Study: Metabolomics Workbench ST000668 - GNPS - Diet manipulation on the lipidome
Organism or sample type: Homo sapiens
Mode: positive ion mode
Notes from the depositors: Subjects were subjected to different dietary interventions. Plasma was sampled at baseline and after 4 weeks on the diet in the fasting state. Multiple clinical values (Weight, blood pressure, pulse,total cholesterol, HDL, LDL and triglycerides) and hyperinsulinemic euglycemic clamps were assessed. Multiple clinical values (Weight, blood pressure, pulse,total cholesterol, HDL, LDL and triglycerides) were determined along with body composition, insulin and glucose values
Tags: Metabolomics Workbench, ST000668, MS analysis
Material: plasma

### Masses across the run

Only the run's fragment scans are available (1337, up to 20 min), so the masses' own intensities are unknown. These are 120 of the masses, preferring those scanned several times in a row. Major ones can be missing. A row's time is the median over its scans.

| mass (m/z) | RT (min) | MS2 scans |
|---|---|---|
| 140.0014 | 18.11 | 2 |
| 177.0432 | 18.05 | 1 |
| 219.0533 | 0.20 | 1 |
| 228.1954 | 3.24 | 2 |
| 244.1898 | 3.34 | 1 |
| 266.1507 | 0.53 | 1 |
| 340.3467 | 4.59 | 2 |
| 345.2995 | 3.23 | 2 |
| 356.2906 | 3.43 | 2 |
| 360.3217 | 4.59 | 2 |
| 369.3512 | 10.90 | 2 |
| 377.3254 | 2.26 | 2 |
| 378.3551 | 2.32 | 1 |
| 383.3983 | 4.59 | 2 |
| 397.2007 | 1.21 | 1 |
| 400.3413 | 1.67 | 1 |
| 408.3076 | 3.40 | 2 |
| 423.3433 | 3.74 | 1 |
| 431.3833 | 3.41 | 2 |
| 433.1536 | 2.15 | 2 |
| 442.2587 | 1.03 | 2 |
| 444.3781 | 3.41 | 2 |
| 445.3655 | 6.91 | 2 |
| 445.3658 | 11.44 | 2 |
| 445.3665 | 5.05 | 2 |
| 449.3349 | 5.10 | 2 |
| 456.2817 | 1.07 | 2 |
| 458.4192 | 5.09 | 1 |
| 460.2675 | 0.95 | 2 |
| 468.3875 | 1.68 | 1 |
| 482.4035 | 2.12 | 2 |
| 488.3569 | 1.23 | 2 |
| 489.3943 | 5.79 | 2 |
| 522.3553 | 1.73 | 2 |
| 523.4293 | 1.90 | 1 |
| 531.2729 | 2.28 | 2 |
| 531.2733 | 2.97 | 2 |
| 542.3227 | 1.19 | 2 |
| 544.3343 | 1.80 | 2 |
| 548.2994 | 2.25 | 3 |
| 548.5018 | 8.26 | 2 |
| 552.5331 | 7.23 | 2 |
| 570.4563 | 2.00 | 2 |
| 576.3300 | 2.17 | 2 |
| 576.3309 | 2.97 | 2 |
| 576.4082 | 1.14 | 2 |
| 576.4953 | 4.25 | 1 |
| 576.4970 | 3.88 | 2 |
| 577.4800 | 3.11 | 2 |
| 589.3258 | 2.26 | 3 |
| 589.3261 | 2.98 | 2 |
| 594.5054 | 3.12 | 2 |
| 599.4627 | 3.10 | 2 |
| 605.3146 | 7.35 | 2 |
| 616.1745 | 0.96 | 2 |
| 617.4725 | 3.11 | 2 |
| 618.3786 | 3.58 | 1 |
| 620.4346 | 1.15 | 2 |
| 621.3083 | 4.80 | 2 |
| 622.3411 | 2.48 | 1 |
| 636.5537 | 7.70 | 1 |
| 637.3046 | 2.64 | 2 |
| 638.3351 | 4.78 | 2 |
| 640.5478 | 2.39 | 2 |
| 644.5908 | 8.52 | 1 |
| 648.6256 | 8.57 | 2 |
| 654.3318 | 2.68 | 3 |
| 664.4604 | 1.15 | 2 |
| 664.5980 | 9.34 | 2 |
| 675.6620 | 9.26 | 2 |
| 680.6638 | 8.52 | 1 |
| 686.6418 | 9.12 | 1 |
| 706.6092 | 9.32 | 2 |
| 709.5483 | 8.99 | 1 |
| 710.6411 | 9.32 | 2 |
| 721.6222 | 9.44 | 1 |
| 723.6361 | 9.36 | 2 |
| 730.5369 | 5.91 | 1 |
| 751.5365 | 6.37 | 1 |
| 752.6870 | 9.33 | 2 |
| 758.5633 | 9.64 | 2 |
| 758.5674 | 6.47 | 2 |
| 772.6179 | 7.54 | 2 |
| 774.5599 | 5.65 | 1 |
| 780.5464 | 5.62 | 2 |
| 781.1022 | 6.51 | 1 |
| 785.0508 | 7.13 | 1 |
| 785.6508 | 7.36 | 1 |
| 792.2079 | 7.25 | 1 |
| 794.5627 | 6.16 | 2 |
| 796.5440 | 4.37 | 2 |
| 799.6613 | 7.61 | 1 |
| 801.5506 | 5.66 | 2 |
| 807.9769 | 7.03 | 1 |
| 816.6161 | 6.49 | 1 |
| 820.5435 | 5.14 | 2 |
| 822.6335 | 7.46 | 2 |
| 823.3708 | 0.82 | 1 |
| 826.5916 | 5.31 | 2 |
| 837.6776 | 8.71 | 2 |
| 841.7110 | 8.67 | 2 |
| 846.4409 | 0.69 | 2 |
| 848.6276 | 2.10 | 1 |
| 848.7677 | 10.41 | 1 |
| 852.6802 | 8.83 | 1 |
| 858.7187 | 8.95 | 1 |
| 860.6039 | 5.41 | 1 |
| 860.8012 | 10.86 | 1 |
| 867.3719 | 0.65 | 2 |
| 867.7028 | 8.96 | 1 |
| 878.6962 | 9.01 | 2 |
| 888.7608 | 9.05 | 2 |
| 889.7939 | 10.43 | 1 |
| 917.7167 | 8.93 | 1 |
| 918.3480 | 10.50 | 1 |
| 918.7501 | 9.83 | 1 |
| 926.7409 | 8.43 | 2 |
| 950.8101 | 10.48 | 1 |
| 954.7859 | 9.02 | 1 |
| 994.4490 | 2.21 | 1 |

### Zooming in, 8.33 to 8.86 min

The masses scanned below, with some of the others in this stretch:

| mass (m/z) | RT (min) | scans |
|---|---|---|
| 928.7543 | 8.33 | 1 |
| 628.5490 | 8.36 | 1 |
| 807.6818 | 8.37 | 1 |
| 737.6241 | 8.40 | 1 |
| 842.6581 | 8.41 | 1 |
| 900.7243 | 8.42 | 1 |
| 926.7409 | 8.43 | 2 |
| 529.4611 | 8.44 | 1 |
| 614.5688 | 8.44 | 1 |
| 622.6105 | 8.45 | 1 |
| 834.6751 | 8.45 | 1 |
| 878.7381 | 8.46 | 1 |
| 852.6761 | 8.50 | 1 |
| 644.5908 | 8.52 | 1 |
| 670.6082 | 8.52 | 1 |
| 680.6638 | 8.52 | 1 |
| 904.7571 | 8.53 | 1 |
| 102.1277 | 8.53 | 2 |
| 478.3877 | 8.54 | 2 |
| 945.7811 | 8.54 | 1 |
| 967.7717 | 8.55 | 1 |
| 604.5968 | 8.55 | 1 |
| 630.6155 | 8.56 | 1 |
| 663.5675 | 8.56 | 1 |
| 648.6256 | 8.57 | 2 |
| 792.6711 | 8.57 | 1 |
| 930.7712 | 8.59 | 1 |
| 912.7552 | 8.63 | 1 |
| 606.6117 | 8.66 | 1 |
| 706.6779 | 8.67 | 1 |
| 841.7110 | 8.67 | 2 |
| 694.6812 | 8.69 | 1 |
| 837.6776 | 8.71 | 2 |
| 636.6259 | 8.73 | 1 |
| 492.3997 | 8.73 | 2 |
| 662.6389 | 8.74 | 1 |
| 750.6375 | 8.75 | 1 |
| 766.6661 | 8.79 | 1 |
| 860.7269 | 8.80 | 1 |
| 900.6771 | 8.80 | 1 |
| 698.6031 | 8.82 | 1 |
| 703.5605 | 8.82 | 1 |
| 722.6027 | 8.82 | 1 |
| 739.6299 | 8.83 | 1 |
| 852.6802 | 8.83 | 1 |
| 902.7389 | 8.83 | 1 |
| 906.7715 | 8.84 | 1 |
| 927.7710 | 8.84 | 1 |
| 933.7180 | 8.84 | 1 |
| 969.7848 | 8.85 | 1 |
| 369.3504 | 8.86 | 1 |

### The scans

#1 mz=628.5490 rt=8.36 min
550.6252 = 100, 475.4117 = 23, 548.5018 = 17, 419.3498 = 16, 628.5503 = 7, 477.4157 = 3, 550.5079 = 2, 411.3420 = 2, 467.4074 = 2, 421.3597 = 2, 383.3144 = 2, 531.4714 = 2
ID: Composition C37H74NO6+; not identified further. Much of the strong signal is not assigned to this ion.

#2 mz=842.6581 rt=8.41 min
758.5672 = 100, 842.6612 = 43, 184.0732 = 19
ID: Likely formula C48H92NO8P ([M+H]+, ion C48H93NO8P+). Estimated probability 0.73.
Peaks: m/z 184.0732 C5H15NO4P+; m/z 758.5672 C42H81NO8P+; m/z 842.6612 precursor

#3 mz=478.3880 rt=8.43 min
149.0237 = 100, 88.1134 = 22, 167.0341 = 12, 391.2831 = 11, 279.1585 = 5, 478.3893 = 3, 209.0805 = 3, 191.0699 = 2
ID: Ion formula probably C29H52NO4+. Estimated probability 0.83.
Peaks: m/z 149.0237 C8H5O3+; m/z 167.0341 C8H7O4+; m/z 279.1585 C16H23O4+; m/z 391.2831 C24H39O4+; m/z 478.3893 precursor

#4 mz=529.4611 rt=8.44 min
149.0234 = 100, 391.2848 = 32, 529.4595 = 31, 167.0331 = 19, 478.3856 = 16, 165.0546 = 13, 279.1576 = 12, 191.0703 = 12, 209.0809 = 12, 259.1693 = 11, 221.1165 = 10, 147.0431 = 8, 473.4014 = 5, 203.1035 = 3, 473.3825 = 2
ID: Likely formula C35H60O3 ([M+H]+, ion C35H61O3+). Estimated probability 0.81.
Peaks: m/z 147.0431 C9H7O2+; m/z 149.0234 C8H5O3+; m/z 165.0546 C9H9O3+; m/z 191.0703 C11H11O3+; m/z 221.1165 C13H17O3+; m/z 259.1693 C17H23O2+; m/z 473.4014 C31H53O3+; m/z 529.4595 precursor
Structure candidates for C35H60O3 [M+H]+, most likely first: CCCCCCCCCCCCCCCCCCOC(=O)C=Cc1cc(C(C)(C)C)c(O)c(C(C)(C)C)c1 (0.51); CCCCCCCCCCCCCCCC(CC)OC(=O)C=Cc1cc(C(C)(C)C)c(O)c(C(C)(C)C)c1 (0.03); something else (0.46)

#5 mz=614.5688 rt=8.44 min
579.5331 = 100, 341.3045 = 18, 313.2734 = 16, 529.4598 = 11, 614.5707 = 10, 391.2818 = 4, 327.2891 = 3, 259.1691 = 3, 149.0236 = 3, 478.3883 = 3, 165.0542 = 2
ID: Ion formula probably C37H76NO5+.
Peaks: m/z 313.2734 C19H37O3+; m/z 341.3045 C21H41O3+; m/z 579.5331 C37H71O4+; m/z 614.5707 precursor

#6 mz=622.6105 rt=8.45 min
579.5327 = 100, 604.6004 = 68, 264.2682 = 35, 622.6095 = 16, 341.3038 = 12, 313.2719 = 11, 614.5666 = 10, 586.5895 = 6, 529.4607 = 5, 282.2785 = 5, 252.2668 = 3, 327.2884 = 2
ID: The fragments point to ceramide: Cer 18:1;O2/22:0, C40H79NO3, [M+H]+.
Peaks: m/z 264.2682 C18H34N+; m/z 282.2785 C18H36NO+; m/z 313.2719 C19H37O3+; m/z 341.3038 C21H41O3+; m/z 586.5895 C40H76NO+; m/z 604.6004 C40H78NO2+; m/z 622.6095 precursor

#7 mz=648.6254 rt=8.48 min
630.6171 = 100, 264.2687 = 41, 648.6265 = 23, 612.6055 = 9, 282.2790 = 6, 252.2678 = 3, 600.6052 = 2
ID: The fragments point to ceramide: Cer 18:1;O2/24:1, C42H81NO3, [M+H]+.
Peaks: m/z 264.2687 C18H34N+; m/z 282.2790 C18H36NO+; m/z 612.6055 C42H78NO+; m/z 630.6171 C42H80NO2+; m/z 648.6265 precursor

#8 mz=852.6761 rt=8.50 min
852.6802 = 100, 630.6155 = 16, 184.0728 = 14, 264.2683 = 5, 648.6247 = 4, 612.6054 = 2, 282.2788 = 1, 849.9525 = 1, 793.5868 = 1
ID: Tentatively the lipid PC O-42:4 (C50H94NO7P, [M+H]+). A better scan would help confirm this. Estimated probability 0.58.
Peaks: m/z 184.0728 C5H15NO4P+; m/z 264.2683 C18H34N+; m/z 282.2788 C18H36NO+; m/z 612.6054 C42H78NO+; m/z 630.6155 C42H80NO2+; m/z 852.6802 precursor

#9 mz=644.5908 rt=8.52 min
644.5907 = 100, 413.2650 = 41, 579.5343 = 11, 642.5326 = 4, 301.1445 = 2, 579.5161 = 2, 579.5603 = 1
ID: Appears at about the same time as scan 6, and together they fit one molecule, C40H79NO3, as [M+H]+ there and [M+Na]+ here. That would make the ion C40H79NNaO3+.

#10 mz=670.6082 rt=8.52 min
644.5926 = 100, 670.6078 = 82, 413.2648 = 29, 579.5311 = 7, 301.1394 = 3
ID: Elutes with scan 7, and together they fit one molecule, C42H81NO3, as [M+H]+ there and [M+Na]+ here. Tentatively the lipid Cer 42:2;O2 (C42H81NO3, [M+Na]+). Another ion of the same compound would help confirm this. Estimated probability 0.51.
Peaks: m/z 644.5926 C40H79NNaO3+; m/z 670.6078 precursor

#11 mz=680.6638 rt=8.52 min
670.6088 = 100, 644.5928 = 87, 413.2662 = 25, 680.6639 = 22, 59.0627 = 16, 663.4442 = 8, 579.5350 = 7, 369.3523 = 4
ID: Likely inorganic or metal-containing ion. Estimated probability 0.80.

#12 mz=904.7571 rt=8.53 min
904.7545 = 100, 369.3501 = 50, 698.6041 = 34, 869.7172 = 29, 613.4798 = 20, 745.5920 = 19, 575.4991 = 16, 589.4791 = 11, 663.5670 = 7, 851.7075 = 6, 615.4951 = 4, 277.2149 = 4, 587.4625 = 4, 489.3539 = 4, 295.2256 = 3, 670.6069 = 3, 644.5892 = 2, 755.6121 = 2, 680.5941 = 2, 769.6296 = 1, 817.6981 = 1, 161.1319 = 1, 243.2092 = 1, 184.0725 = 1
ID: Ion formula probably C55H102NO8+.
Peaks: m/z 277.2149 C18H29O2+; m/z 295.2256 C18H31O3+; m/z 369.3501 C27H45+; m/z 489.3539 C37H45+; m/z 589.4791 C37H65O5+; m/z 615.4951 C39H67O5+; m/z 851.7075 C55H95O6+; m/z 904.7545 precursor

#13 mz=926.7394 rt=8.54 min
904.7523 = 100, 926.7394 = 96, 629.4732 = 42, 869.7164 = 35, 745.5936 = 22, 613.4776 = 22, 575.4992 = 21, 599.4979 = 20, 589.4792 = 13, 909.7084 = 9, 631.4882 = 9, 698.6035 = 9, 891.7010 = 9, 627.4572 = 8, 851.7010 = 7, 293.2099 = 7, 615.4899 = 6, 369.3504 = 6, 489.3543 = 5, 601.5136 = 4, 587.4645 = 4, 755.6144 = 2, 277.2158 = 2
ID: Ion formula probably C55H101NNaO8+. Another ion of the same compound would help confirm this. Estimated probability 0.82.
Peaks: m/z 575.4992 C35H68NaO4+; m/z 599.4979 C37H68NaO4+; m/z 613.4776 C37H66NaO5+; m/z 627.4572 C37H64NaO6+; m/z 629.4732 C37H66NaO6+; m/z 631.4882 C37H68NaO6+; m/z 698.6035 C43H81NNaO4+; m/z 869.7164 C53H98NaO7+; m/z 926.7394 precursor

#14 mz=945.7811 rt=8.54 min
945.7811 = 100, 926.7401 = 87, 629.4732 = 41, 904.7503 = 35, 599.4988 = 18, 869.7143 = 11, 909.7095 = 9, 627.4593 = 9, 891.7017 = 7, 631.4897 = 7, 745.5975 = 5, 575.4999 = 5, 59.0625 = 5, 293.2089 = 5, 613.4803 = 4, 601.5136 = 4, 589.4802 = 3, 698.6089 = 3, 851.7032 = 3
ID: Ion formula probably C57H105N2O8+. Another ion of the same compound would help confirm this. Estimated probability 0.65.
Peaks: m/z 599.4988 C34H67N2O6+; m/z 601.5136 C34H69N2O6+; m/z 627.4593 C34H63N2O8+; m/z 629.4732 C34H65N2O8+; m/z 745.5975 C46H81O7+; m/z 869.7143 C54H95NO7+•; m/z 904.7503 C54H100N2O8+•; m/z 945.7811 precursor

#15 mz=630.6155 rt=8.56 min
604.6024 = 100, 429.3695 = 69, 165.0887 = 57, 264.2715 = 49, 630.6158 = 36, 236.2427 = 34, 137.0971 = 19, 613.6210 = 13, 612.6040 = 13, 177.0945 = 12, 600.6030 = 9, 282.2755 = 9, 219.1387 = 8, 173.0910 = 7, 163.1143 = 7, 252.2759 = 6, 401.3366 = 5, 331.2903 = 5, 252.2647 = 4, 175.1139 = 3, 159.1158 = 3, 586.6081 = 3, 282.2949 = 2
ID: Probably Cer 42:2;O2, C42H81NO3, as [M+H-H2O]+. Much of the strong signal is not assigned to this ion.

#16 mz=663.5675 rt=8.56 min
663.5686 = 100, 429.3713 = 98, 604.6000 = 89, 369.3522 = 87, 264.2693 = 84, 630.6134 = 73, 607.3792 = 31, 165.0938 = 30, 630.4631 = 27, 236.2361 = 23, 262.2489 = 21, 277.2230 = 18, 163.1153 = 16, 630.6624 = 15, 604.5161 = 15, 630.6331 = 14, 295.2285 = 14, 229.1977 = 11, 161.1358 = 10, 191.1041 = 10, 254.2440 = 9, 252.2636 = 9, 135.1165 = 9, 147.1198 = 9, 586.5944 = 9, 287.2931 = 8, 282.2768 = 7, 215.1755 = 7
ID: Ion formula probably C45H75O3+. Much of the strong signal is not assigned to this ion.

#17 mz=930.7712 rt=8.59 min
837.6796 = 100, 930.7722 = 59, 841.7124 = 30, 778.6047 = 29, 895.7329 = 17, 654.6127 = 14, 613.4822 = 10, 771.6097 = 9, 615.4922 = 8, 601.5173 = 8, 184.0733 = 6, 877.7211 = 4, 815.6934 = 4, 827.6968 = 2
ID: Composition C57H104NO8+; not identified further. A better scan would help confirm this.

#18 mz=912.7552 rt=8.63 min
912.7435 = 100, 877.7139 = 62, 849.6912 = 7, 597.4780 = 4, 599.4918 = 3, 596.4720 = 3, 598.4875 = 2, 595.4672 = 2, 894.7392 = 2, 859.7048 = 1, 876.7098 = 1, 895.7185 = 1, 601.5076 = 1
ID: Ion formula probably C57H102NO7+.

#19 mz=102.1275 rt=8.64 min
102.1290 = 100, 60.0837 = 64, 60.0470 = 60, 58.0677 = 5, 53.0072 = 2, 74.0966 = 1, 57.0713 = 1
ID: Ion formula probably C6H16N+. Much of the strong signal is not assigned to this ion.

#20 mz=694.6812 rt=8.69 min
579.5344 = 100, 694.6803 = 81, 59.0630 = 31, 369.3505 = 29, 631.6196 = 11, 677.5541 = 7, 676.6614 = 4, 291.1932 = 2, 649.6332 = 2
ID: Likely inorganic or metal-containing ion. Estimated probability 0.80.

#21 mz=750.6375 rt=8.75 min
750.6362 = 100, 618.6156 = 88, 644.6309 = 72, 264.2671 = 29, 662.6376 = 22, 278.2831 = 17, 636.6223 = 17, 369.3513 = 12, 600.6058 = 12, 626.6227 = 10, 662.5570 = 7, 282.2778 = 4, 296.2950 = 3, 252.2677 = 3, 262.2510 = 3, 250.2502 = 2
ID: Candidate ion formulas, none certain: C49H84NO4+ 0.69. If C49H84NO4+: assigned ions: 626.6227 C43H80NO+, 618.6156 C41H80NO2+, 600.6058 C41H78NO+, 369.3513 C27H45+, 282.2778 C18H36NO+, 278.2831 C19H36N+, 264.2671 C18H34N+.

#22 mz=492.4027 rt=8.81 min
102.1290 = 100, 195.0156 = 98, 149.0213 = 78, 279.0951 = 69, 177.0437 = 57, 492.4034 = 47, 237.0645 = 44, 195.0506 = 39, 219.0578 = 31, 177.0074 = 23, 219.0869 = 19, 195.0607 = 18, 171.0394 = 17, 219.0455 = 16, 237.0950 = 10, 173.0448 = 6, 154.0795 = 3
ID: Ion formula probably C30H54NO4+. A better scan would help confirm this. Much of the strong signal is not assigned to this ion.

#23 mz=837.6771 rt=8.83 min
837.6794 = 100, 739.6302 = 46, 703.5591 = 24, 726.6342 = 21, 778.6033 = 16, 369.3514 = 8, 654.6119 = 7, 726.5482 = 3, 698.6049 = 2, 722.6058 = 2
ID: Ion formula probably C47H95N2NaO6P+.

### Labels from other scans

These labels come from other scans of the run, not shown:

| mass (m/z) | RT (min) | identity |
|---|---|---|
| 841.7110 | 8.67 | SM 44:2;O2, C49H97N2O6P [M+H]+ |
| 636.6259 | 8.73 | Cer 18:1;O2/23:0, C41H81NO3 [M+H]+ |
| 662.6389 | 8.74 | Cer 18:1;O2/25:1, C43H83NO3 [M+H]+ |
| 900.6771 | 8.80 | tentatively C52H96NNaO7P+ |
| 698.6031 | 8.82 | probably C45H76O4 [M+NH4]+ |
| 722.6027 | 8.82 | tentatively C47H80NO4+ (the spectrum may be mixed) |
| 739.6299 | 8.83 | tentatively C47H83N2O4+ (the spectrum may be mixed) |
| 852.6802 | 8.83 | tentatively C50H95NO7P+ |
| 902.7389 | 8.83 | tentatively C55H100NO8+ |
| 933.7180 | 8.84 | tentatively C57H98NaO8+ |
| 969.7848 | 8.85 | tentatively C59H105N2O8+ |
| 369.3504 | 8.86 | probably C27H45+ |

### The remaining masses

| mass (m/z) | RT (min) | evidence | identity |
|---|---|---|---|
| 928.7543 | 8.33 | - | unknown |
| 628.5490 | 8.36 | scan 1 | probably C37H74NO6+ (the spectrum may be mixed) |
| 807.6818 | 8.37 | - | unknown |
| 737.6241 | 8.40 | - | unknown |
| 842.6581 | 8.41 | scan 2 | probably C48H92NO8P [M+H]+ |
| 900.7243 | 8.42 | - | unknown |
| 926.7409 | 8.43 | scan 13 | tentatively C55H101NNaO8+ |
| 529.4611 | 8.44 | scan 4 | probably C35H60O3 [M+H]+ |
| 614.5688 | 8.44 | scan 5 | tentatively C37H76NO5+ |
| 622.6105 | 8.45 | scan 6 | Cer 18:1;O2/22:0, C40H79NO3 [M+H]+ |
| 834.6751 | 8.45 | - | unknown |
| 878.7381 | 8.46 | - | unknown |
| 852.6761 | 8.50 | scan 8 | tentatively PC O-42:4, C50H94NO7P [M+H]+ |
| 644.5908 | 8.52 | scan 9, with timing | probably [M+Na]+ of the molecule that gives 622.6105 (Cer 18:1;O2/22:0) |
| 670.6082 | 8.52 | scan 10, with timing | probably [M+Na]+ of the molecule that gives 648.6256 (Cer 18:1;O2/24:1) |
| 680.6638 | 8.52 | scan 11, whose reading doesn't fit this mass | unknown |
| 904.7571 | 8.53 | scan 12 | tentatively C55H102NO8+ |
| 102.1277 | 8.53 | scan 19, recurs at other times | tentatively C6H16N+ (the spectrum may be mixed) (perhaps background, or a peak's tail) |
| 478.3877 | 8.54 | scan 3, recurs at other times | tentatively C29H52NO4+ (perhaps background, or a peak's tail) |
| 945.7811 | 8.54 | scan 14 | tentatively C57H105N2O8+ |
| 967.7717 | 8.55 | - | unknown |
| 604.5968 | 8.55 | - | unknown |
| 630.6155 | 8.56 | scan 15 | likely Cer 42:2;O2, C42H81NO3 [M+H-H2O]+ (the spectrum may be mixed) |
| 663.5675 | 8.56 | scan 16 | tentatively C45H75O3+ (the spectrum may be mixed) |
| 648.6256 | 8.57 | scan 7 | Cer 18:1;O2/24:1, C42H81NO3 [M+H]+ |
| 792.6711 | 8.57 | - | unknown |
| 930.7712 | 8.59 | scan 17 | probably C57H104NO8+ |
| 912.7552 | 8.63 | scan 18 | tentatively C57H102NO7+ |
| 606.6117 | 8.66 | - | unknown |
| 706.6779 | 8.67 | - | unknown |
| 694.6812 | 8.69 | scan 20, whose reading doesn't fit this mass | unknown |
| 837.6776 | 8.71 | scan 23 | tentatively C47H95N2NaO6P+ |
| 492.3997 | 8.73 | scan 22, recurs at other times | tentatively C30H54NO4+ (the spectrum may be mixed) (perhaps background, or a peak's tail) |
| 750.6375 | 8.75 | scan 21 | unknown |
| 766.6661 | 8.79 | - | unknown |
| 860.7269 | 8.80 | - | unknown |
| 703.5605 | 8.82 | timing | probably [M+Na]+ of the molecule that gives 698.6031 (C45H76O4) |
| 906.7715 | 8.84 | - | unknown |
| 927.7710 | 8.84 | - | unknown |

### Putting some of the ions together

- At 8.45 min, 2 masses probably come from one molecule, Cer 18:1;O2/22:0 (C40H79NO3): 622.6105 [M+H]+ and 644.5908 [M+Na]+.
- At 8.57 min, 2 masses probably come from one molecule, Cer 18:1;O2/24:1 (C42H81NO3): 648.6256 [M+H]+ and 670.6082 [M+Na]+.
- At 8.82 min, 2 masses probably come from one molecule, C45H76O4: 698.6031 [M+NH4]+ and 703.5605 [M+Na]+.